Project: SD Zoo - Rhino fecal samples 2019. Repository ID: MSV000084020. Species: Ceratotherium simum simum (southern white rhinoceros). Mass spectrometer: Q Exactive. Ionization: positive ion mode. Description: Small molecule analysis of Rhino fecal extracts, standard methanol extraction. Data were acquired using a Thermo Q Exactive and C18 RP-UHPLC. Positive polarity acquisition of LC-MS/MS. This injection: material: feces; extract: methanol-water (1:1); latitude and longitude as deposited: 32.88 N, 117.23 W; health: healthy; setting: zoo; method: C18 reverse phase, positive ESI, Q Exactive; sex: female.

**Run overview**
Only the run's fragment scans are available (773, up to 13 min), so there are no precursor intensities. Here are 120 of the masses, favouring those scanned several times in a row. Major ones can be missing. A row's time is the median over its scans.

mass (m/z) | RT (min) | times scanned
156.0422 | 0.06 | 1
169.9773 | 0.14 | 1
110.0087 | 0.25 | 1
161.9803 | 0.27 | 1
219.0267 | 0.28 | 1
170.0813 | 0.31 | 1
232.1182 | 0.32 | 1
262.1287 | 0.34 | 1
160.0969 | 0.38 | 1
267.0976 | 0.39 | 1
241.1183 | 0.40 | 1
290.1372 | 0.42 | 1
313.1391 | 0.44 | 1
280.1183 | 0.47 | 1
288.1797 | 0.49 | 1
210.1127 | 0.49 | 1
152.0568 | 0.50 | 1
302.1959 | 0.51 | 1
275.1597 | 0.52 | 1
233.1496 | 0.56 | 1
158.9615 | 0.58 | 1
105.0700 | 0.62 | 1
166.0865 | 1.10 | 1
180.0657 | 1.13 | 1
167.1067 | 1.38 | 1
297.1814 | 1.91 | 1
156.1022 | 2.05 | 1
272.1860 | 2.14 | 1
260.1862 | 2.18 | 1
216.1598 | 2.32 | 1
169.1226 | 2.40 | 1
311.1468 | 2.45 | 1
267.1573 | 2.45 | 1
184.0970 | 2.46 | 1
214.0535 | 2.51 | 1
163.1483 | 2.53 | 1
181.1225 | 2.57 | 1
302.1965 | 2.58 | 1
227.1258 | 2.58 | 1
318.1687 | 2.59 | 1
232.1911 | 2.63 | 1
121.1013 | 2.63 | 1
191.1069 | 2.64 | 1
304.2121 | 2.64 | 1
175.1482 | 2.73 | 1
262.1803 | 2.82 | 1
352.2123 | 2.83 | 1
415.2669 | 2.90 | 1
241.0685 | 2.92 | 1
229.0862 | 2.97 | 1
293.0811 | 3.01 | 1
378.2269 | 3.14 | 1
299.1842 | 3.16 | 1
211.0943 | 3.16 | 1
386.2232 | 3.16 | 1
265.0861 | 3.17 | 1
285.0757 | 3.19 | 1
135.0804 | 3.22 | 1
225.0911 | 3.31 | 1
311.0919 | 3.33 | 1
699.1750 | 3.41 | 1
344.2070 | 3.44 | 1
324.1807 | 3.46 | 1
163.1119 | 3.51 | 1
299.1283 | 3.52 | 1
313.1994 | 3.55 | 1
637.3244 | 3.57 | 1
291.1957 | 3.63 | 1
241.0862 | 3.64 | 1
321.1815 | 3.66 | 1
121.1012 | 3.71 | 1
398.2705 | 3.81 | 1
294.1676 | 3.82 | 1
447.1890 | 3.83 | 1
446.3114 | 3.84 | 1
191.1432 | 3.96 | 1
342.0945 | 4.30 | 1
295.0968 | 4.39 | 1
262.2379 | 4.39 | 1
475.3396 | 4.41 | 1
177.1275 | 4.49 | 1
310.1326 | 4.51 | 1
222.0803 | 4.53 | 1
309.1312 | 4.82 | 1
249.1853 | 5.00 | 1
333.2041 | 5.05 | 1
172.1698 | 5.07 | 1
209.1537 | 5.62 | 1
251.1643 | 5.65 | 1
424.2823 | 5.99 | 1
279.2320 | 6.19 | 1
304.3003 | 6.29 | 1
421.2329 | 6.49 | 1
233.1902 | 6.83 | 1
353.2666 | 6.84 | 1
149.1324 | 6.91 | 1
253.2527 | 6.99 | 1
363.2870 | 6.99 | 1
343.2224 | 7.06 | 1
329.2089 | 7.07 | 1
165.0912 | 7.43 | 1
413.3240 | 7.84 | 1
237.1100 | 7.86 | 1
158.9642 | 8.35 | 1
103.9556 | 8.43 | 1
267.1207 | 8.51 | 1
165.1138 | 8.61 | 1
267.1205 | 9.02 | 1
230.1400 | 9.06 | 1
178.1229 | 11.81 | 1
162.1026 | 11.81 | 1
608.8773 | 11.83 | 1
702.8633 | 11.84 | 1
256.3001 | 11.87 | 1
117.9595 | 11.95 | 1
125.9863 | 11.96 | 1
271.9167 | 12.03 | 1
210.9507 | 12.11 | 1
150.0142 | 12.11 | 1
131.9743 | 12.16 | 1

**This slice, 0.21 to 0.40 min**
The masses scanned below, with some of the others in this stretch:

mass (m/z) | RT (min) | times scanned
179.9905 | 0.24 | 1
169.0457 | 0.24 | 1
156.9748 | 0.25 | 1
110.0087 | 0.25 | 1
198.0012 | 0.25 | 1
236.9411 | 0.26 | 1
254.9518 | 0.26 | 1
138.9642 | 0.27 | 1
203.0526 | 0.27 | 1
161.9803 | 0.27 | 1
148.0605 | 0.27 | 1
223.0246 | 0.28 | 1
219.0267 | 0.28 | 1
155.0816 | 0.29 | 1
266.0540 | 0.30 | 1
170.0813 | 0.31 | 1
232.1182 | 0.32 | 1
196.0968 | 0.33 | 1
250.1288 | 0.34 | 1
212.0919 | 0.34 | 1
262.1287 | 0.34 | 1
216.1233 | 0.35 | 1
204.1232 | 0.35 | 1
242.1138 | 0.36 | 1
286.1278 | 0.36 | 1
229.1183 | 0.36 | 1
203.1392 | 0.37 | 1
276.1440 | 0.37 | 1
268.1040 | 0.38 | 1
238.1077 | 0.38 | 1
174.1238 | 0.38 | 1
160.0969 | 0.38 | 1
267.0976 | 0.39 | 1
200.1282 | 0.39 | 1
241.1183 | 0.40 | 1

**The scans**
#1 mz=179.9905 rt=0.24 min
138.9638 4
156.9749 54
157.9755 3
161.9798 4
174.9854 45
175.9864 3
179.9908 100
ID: Likely inorganic or metal-containing ion. (p = 0.80)

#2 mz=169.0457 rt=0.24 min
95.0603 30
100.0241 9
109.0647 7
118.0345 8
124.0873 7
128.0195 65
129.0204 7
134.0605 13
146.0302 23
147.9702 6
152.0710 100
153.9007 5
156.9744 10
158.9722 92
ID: Likely magnesium adduct ion: MgC5H9N2O3+. A better scan would help confirm this. (p = 0.91)

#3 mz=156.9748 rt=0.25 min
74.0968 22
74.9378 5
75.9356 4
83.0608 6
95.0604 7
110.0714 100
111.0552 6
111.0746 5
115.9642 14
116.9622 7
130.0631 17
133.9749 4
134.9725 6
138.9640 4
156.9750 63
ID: Unknown.

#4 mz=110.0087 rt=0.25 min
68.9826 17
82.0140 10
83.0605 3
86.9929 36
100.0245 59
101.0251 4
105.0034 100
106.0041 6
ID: Likely magnesium adduct ion: MgC3H4NO2+. (p = 0.96)

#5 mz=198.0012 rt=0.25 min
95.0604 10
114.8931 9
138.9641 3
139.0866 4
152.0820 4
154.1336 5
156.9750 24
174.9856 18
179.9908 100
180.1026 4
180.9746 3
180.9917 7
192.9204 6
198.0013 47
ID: Ion C5H5NNaO6+, likely [M+Na]+ of C5H5NO6; structure open. (p = 0.71).
Ranked candidates for C5H5NO6 [M+Na]+:
- N=C(C(=O)O)C(C(=O)O)C(=O)O (in silico): 0.11
- O=C1NC(=O)C(O)(O)C(O)=C1O (in silico): 0.04
- none of these: 0.85
Assigned peaks:
- 198.0013 = C5H5NNaO6+ precursor
- 179.9908 = C5H3NNaO5+ (H2O lost)
- 156.9750 = C3H2NaO6+ (C2H3N lost)

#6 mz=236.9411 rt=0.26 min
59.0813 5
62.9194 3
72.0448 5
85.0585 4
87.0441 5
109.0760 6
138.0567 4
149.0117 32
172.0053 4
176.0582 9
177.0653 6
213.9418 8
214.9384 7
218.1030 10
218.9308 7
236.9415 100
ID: Likely inorganic or metal-containing ion. A better scan would help confirm this. (p = 0.78)

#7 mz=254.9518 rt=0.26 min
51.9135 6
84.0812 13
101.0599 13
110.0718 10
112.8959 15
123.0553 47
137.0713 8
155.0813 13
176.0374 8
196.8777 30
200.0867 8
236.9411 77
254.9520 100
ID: Likely inorganic or metal-containing ion. A better scan would help confirm this. (p = 0.78)

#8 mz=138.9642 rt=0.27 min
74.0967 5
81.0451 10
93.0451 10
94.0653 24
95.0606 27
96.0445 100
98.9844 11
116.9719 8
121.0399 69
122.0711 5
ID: No annotation.

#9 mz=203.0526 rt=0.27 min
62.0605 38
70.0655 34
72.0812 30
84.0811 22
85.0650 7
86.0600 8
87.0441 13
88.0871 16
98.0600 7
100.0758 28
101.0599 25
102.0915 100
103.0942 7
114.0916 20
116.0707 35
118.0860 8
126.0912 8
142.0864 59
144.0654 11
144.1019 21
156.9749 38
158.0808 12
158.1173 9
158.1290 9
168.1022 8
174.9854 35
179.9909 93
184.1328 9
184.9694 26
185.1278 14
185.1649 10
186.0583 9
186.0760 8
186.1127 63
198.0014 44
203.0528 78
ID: Fragments with one fitting formula: 101.0599 C5H9O2+, 98.0600 C5H8NO+, 87.0441 C4H7O2+.

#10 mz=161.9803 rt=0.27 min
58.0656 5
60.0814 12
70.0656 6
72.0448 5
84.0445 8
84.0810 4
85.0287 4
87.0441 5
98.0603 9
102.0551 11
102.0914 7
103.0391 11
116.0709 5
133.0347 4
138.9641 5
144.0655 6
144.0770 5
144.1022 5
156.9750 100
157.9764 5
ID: No confident match or formula.

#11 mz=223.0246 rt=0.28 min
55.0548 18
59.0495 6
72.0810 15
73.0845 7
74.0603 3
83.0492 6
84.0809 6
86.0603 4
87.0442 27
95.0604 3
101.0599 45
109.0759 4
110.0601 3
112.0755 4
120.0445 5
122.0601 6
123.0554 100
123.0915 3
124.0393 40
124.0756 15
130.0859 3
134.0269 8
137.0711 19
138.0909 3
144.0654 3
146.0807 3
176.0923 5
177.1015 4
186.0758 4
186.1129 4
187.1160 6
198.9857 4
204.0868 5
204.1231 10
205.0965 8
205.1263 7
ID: Unassigned.

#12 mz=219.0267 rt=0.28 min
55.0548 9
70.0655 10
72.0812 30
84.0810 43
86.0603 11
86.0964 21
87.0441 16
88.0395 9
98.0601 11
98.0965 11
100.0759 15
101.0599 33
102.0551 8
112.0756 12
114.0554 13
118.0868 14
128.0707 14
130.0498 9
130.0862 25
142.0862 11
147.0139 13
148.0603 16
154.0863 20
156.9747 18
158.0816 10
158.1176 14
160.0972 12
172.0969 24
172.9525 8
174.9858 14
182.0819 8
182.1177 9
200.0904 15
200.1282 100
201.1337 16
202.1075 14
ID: Fragments with one fitting formula: 130.0498 C5H8NO3+, 114.0554 C5H8NO2+, 102.0551 C4H8NO2+, 88.0395 C3H6NO2+, 86.0603 C4H8NO+, 70.0655 C4H8N+.

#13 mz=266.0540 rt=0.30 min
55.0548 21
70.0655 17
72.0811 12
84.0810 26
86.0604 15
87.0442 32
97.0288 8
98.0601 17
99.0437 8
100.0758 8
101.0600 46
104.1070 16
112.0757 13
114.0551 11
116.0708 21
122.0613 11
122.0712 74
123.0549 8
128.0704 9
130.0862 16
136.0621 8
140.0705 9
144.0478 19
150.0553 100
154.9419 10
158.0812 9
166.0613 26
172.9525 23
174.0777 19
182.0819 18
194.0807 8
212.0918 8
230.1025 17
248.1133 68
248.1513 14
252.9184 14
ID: Tentatively Deoxycytidine, N=c1ccn(C2CC(O)C(CO)O2)c(O)n1 (C9H13N3O4, [M+K]+). A better scan would help confirm this. (p = 0.55).
Ranked candidates for C9H13N3O4 [M+K]+:
- Deoxycytidine, N=c1ccn(C2CC(O)C(CO)O2)c(O)n1: 0.55
- none of these: 0.45
Assigned peaks:
- 182.0819 = C9H12NO3+ (HKN2O lost)
- 166.0613 = C7H8N3O2+ (C2H5KO2 lost)
- 158.0812 = C7H12NO3+ (C2HKN2O lost)
- 150.0553 = C8H8NO2+ (CH5KN2O2 lost)
- 140.0705 = C7H10NO2+ (C2H3KN2O2 lost)
- 130.0862 = C6H12NO2+ (C3HKN2O2 lost)
- 128.0704 = C6H10NO2+ (C3H3KN2O2 lost)
- 123.0549 = C6H7N2O+ (C3H6KNO3 lost)
- 122.0712 = C6H8N3+ (C3H5KO4 lost)
- 116.0708 = C5H10NO2+ (C4H3KN2O2 lost)
- 114.0551 = C5H8NO2+ (C4H5KN2O2 lost)
- 112.0757 = C6H10NO+ (C3H3KN2O3 lost)
- 101.0600 = C5H9O2+ (C4H4KN3O2 lost)
- 100.0758 = C5H10NO+ (C4H3KN2O3 lost)
- 99.0437 = C5H7O2+ (C4H6KN3O2 lost)
- 98.0601 = C5H8NO+ (C4H5KN2O3 lost)
- 97.0288 = C5H5O2+ (C4H8KN3O2 lost)
- 87.0442 = C4H7O2+ (C5H6KN3O2 lost)
- 86.0604 = C4H8NO+ (C5H5KN2O3 lost)
- 84.0810 = C5H10N+ (C4H3KN2O4 lost)
- 72.0811 = C4H10N+ (C5H3KN2O4 lost)
- 70.0655 = C4H8N+ (C5H5KN2O4 lost)
- 55.0548 = C4H7+

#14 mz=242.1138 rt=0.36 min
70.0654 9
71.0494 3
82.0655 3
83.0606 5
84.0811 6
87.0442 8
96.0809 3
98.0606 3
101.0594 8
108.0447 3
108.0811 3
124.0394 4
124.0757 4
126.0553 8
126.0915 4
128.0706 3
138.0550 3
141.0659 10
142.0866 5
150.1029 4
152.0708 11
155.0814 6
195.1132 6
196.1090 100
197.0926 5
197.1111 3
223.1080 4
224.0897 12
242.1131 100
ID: Ion C10H16N3O4+, likely [M+H]+ of C10H15N3O4; structure open. (p = 0.81). Class: Carboxylic acids and derivatives.
Assigned peaks:
- 242.1131 = C10H16N3O4+ precursor
- 197.0926 = C9H13N2O3+ (CH3NO lost)
- 196.1090 = C9H14N3O2+ (CH2O2 lost)
- 155.0814 = C7H11N2O2+ (C3H5NO2 lost)
- 152.0708 = C8H10NO2+ (C2H6N2O2 lost)
- 142.0866 = C7H12NO2+ (C3H4N2O2 lost)
- 141.0659 = C6H9N2O2+ (C4H7NO2 lost)
- 126.0553 = C6H8NO2+ (C4H8N2O2 lost)
- 101.0594 = C5H9O2+ (C5H7N3O2 lost)
- 87.0442 = C4H7O2+ (C6H9N3O2 lost)
- 84.0811 = C5H10N+ (C5H6N2O4 lost)
- 83.0606 = C4H7N2+ (C6H9NO4 lost)
- 70.0654 = C4H8N+ (C6H8N2O4 lost)

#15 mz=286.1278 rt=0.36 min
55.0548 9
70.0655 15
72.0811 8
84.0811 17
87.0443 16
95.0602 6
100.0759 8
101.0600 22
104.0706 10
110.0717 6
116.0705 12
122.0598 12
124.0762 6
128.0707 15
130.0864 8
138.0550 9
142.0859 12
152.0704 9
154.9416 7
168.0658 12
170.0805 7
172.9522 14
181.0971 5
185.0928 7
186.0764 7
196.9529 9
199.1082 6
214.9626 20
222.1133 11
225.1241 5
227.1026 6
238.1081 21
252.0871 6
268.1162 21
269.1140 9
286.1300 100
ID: Ion formula probably C13H20NO6+. (p = 0.72).
Assigned peaks:
- 286.1300 = C13H20NO6+ precursor
- 252.0871 = C12H14NO5+
- 238.1081 = C12H16NO4+ (CH4O2 lost)
- 222.1133 = C12H16NO3+ (CH2O2 + H2O lost)
- 186.0764 = C8H12NO4+ (C5H8O2 lost)
- 170.0805 = C8H12NO3+ (C5H8O3 lost)
- 168.0658 = C8H10NO3+ (C5H10O3 lost)
- 152.0704 = C8H10NO2+ (C5H10O4 lost)
- 142.0859 = C7H12NO2+ (C6H8O4 lost)
- 138.0550 = C7H8NO2+ (C6H12O4 lost)
- 130.0864 = C6H12NO2+ (C7H8O4 lost)
- 128.0707 = C6H10NO2+ (C7H10O4 lost)
- 124.0762 = C7H10NO+ (C6H10O5 lost)
- 122.0598 = C7H8NO+ (C6H12O5 lost)
- 116.0705 = C5H10NO2+ (C8H10O4 lost)
- 104.0706 = C4H10NO2+ (C9H10O4 lost)
- 101.0600 = C5H9O2+ (C8H11NO4 lost)
- 100.0759 = C5H10NO+ (C8H10O5 lost)
- 87.0443 = C4H7O2+ (C9H13NO4 lost)
- 84.0811 = C5H10N+
- 72.0811 = C4H10N+
- 70.0655 = C4H8N+
- 55.0548 = C4H7+

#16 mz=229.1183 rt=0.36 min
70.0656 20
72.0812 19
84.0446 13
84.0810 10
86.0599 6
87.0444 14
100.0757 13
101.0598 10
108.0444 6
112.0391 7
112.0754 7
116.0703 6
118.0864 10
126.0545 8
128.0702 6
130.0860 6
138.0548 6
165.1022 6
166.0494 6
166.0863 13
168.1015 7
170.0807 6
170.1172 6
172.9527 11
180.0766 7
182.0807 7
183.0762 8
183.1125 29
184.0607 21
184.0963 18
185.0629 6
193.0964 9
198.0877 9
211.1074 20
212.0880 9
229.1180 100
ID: Ion C10H17N2O4+, likely [M+H]+ of C10H16N2O4; structure open. (p = 0.72).
Assigned peaks:
- 229.1180 = C10H17N2O4+ precursor
- 211.1074 = C10H15N2O3+ (H2O lost)
- 184.0963 = C9H14NO3+ (CH3NO lost)
- 184.0607 = C8H10NO4+ (C2H7N lost)
- 183.1125 = C9H15N2O2+ (CH2O2 lost)
- 183.0762 = C8H11N2O3+ (C2H6O lost)
- 182.0807 = C9H12NO3+ (CH5NO lost)
- 170.1172 = C9H16NO2+ (CHNO2 lost)
- 170.0807 = C8H12NO3+ (C2H5NO lost)
- 168.1015 = C9H14NO2+ (CH3NO2 lost)
- 166.0863 = C9H12NO2+ (CH5NO2 lost)
- 166.0494 = C8H8NO3+
- 165.1022 = C9H13N2O+ (CH2O2 + H2O lost)
- 138.0548 = C7H8NO2+ (C3H9NO2 lost)
- 130.0860 = C6H12NO2+ (C4H5NO2 lost)
- 128.0702 = C6H10NO2+ (C4H7NO2 lost)
- 126.0545 = C6H8NO2+ (C4H9NO2 lost)
- 118.0864 = C5H12NO2+ (C5H5NO2 lost)
- 116.0703 = C5H10NO2+ (C5H7NO2 lost)
- 112.0754 = C6H10NO+ (C4H7NO3 lost)
- 112.0391 = C5H6NO2+ (C5H11NO2 lost)
- 108.0444 = C6H6NO+ (C4H11NO3 lost)
- 101.0598 = C5H9O2+ (C5H8N2O2 lost)
- 100.0757 = C5H10NO+ (C5H7NO3 lost)
- 87.0444 = C4H7O2+ (C6H10N2O2 lost)
- 86.0599 = C4H8NO+ (C6H9NO3 lost)
- 84.0810 = C5H10N+ (C5H7NO4 lost)
- 84.0446 = C4H6NO+ (C6H11NO3 lost)
- 72.0812 = C4H10N+ (C6H7NO4 lost)
- 70.0656 = C4H8N+ (C6H9NO4 lost)

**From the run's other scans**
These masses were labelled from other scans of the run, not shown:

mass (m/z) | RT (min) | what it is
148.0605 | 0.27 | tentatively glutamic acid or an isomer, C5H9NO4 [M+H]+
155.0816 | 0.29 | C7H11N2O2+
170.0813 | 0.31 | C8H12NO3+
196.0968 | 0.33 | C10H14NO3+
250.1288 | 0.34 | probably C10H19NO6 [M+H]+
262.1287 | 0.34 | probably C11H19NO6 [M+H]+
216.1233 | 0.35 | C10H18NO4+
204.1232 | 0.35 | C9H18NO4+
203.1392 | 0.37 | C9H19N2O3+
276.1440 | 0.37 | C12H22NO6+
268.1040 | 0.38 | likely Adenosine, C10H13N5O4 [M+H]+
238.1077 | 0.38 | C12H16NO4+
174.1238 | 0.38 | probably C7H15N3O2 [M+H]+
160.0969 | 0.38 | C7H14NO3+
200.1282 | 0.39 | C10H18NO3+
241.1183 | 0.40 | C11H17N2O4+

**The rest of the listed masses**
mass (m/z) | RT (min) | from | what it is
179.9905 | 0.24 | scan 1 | probably an inorganic or metal-containing ion
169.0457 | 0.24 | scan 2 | probably a magnesium adduct ion
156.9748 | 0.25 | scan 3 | unlabelled
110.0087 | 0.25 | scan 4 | probably a magnesium adduct ion
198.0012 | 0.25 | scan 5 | probably C5H5NO6 [M+Na]+
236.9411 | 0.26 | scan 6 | probably an inorganic or metal-containing ion
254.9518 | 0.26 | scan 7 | probably an inorganic or metal-containing ion
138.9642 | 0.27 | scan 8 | unlabelled
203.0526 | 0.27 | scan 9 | unlabelled
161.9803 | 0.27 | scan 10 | unlabelled
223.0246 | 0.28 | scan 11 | unlabelled
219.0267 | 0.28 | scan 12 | unlabelled
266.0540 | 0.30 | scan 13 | tentatively Deoxycytidine, C9H13N3O4 [M+K]+
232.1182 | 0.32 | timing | probably [M+H-H2O]+ of the molecule that gives 250.1288 (C10H19NO6)
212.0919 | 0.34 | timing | probably [M+H-NH3]+ of the molecule that gives 229.1183 (C10H16N2O4)
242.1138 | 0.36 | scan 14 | probably C10H15N3O4 [M+H]+
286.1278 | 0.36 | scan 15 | tentatively C13H20NO6+
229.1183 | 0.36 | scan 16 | probably C10H16N2O4 [M+H]+
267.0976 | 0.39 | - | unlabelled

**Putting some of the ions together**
- At 0.34 min, 2 masses probably come from one molecule, C10H19NO6: 250.1288 [M+H]+ and 232.1182 [M+H-H2O]+.
- At 0.36 min, 2 masses probably come from one molecule, C10H16N2O4: 229.1183 [M+H]+ and 212.0919 [M+H-NH3]+.